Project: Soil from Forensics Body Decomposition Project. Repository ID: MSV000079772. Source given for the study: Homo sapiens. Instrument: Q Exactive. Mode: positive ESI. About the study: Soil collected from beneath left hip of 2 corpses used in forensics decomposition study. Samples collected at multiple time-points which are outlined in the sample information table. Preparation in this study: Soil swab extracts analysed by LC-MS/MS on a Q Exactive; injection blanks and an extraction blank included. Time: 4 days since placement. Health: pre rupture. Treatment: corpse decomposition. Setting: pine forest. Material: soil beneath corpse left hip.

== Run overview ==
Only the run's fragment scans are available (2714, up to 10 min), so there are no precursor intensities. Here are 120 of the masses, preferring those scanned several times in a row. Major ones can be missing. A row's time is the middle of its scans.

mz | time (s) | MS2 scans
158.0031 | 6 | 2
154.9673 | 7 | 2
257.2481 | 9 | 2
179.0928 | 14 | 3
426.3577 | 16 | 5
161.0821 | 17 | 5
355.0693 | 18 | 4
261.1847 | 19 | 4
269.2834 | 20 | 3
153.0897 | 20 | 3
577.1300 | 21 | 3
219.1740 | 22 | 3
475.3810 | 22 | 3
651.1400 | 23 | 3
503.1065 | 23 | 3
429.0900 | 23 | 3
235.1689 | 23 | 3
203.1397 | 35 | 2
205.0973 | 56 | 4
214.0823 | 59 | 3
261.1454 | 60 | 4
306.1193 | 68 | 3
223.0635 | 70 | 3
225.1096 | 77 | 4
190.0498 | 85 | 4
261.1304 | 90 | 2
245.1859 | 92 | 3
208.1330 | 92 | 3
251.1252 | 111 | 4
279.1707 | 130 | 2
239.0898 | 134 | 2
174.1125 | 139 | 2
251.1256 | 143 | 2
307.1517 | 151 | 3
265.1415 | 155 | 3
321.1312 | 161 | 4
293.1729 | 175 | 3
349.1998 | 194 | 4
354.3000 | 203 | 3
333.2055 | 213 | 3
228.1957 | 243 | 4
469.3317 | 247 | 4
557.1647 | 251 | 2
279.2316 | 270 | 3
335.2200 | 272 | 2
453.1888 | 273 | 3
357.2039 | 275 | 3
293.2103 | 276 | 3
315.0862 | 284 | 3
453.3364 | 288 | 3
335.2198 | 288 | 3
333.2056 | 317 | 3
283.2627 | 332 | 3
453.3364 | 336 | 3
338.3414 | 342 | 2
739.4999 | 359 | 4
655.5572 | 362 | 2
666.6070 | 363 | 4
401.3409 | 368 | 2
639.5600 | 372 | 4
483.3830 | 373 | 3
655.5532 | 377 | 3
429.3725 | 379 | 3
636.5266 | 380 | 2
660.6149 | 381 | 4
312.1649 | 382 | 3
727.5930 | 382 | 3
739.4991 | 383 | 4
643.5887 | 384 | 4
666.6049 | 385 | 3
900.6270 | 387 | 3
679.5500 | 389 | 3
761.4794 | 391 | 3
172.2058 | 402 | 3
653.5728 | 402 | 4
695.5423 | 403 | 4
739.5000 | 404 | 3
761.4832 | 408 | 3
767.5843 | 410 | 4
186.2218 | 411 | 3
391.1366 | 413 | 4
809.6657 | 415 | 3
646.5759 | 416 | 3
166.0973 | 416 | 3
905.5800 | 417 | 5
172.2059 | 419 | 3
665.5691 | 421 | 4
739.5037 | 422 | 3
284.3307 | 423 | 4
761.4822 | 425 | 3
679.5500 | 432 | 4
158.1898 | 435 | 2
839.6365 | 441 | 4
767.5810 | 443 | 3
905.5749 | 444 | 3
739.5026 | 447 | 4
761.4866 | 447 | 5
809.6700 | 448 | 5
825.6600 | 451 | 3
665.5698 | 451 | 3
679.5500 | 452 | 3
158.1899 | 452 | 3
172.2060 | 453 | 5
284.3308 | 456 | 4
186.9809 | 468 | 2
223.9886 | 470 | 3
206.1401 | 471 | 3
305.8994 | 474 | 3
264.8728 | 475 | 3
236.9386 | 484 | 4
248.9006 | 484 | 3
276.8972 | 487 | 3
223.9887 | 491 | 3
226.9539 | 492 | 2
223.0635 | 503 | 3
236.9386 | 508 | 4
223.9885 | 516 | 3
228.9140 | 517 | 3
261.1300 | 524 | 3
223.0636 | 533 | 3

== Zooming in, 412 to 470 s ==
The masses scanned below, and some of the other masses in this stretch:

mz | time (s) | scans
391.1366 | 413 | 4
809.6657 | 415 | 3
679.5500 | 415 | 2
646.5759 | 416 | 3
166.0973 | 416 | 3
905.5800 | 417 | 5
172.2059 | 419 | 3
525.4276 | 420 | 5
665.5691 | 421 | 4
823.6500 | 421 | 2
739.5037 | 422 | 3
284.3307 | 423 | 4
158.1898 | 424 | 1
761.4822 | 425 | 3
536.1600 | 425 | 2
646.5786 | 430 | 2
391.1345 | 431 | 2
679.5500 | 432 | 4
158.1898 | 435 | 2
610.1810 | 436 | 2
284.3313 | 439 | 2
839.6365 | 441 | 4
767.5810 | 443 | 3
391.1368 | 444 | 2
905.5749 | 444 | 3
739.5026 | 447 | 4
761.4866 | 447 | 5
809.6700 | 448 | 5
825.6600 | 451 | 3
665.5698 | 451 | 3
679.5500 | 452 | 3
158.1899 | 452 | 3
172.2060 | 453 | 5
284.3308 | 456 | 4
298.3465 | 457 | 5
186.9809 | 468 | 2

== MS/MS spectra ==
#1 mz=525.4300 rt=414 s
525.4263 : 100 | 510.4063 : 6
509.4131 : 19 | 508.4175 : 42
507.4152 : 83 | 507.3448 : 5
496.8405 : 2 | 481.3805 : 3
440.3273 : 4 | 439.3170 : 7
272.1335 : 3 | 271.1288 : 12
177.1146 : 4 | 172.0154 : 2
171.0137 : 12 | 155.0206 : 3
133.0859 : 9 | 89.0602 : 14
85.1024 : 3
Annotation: Small ions: 133.0859 C6H13O3+, 89.0602 C4H9O2+. Possible markers: 89.0602 (polyethylene glycol unit).

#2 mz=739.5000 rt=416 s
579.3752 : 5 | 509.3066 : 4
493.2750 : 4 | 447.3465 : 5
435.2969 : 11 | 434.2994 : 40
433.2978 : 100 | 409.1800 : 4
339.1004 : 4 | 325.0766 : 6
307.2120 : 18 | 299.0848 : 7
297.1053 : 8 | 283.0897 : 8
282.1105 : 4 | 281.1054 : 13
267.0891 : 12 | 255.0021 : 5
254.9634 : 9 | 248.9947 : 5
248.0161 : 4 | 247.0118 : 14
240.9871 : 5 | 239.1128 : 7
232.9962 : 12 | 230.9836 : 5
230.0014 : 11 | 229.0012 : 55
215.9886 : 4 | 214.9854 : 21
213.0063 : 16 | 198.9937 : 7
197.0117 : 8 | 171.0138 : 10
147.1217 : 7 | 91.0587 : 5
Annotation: Ranked ion formulas (unconfirmed): C40H72N2O8P+ 0.15.

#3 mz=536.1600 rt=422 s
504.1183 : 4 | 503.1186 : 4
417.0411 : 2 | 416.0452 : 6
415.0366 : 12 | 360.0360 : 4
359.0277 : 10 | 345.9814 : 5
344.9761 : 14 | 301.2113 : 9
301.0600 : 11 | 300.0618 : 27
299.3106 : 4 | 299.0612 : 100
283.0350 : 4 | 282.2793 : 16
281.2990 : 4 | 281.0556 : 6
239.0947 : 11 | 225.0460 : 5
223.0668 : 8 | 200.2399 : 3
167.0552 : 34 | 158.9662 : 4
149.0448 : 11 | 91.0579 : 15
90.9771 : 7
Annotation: Reads as siloxane background ion.

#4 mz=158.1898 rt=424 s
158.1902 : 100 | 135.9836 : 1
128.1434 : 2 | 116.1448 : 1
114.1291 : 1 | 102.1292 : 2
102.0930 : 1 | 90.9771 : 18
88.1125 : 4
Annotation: Best ion formula, uncertain: C10H24N+. This spectrum alone may not be enough to confirm it.

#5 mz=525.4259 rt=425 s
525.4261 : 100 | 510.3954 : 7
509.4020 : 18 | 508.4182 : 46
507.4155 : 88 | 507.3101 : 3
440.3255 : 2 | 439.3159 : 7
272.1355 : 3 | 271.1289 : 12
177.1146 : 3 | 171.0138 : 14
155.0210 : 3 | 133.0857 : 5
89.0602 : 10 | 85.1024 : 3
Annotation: Precursor loses H2O to 507.4155. Small ions: 89.0602 C4H9O2+.

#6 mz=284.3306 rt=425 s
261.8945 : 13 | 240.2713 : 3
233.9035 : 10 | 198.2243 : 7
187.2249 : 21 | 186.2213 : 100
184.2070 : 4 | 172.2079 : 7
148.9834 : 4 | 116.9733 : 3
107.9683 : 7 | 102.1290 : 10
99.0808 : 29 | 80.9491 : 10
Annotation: Ranked ion formulas (unconfirmed): C19H42N+ 0.12.

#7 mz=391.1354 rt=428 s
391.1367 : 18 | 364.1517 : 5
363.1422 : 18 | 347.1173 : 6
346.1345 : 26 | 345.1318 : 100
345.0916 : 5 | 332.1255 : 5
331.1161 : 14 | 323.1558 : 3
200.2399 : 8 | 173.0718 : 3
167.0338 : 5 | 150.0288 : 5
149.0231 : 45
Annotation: Precursor loses CO to 363.1422, CH2O2 to 345.1318, C2H4O2 to 331.1161.

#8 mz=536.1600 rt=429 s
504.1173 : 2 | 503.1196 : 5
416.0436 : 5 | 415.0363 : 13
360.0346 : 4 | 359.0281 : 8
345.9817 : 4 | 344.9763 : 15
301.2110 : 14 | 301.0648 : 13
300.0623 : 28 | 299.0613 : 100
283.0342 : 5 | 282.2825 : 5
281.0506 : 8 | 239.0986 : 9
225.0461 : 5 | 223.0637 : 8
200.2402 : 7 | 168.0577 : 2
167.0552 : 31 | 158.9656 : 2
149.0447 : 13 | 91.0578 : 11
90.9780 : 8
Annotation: Reads as siloxane background ion.

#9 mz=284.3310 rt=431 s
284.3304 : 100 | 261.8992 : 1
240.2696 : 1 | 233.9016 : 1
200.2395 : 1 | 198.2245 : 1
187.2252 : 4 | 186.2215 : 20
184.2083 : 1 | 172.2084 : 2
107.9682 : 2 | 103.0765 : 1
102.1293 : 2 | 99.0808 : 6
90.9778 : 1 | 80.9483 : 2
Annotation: Best ion formula, uncertain: C19H42N+. This spectrum alone may not be enough to confirm it.
Fragment ions: 186.2215 = C12H28N+; 284.3304 = precursor

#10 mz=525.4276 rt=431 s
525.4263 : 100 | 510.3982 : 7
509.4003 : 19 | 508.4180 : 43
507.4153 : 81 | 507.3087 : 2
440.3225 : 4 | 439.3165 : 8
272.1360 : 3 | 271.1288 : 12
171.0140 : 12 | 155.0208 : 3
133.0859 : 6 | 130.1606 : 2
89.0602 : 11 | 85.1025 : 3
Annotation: Small ions: 133.0859 C6H13O3+, 89.0602 C4H9O2+.

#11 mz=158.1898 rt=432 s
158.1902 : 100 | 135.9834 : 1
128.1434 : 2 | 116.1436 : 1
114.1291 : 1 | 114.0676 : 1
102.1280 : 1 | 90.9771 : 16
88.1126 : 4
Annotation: Best ion formula, uncertain: C10H24N+. This spectrum alone may not be enough to confirm it.

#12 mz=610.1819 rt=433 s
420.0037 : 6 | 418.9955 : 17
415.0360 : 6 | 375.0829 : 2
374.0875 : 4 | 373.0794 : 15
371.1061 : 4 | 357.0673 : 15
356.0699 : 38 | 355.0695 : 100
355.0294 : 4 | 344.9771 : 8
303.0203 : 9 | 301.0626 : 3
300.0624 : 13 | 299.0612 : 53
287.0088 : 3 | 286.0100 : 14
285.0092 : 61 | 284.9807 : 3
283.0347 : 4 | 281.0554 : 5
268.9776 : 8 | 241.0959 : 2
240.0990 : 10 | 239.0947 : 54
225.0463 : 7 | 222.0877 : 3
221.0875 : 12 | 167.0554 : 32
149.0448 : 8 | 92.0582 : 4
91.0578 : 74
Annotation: Reads as siloxane background ion.

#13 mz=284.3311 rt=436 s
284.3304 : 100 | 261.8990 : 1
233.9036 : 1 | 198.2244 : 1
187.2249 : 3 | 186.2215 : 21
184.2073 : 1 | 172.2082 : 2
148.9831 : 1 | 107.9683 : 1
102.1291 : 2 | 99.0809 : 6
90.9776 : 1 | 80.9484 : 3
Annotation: Best ion formula, uncertain: C19H42N+. This spectrum alone may not be enough to confirm it.
Fragment ions: 186.2215 = C12H28N+; 284.3304 = precursor

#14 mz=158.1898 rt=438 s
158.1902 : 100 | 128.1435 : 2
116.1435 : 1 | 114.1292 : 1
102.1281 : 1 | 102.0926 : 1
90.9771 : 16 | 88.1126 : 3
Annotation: Small ions: 128.1435 C8H18N+, 116.1435 C7H18N+, 102.1281 C6H16N+, 88.1126 C5H14N+.

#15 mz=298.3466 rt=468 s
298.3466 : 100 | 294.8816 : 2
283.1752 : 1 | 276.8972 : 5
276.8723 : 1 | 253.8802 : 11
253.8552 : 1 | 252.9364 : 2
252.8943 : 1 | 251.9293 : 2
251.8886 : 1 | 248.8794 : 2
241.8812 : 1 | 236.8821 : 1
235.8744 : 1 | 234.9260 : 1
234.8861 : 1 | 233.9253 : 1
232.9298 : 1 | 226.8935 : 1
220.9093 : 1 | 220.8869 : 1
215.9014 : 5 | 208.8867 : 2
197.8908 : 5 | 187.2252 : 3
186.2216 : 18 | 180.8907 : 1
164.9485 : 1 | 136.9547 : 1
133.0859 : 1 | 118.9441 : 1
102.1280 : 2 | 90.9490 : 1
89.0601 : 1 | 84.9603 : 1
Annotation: Best ion formula, uncertain: C20H44N+.

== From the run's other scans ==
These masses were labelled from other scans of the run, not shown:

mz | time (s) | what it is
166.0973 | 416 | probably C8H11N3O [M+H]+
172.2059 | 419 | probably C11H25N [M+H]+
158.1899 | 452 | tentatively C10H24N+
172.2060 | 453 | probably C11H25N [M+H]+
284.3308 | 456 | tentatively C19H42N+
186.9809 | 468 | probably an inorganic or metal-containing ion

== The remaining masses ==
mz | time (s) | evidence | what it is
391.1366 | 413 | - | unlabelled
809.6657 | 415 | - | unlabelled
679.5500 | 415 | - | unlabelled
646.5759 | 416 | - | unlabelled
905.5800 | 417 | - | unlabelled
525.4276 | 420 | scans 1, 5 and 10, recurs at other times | unlabelled (perhaps background, or a peak's tail)
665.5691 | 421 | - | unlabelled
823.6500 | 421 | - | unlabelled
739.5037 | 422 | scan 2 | unlabelled
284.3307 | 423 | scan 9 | tentatively C19H42N+
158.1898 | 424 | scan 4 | tentatively C10H24N+
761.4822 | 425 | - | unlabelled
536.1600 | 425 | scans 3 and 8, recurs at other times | probably a siloxane background ion (perhaps background, or a peak's tail)
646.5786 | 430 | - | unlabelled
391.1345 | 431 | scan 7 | unlabelled
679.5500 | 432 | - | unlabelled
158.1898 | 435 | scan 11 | tentatively C10H24N+
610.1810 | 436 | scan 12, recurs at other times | probably a siloxane background ion (perhaps background, or a peak's tail)
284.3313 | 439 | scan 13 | tentatively C19H42N+
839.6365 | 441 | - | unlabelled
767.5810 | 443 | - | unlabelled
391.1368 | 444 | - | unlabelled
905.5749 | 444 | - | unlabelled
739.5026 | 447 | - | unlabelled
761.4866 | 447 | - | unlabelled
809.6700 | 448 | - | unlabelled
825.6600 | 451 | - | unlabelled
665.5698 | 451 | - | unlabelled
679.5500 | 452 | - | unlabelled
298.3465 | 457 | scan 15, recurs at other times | tentatively C20H44N+ (perhaps background, or a peak's tail)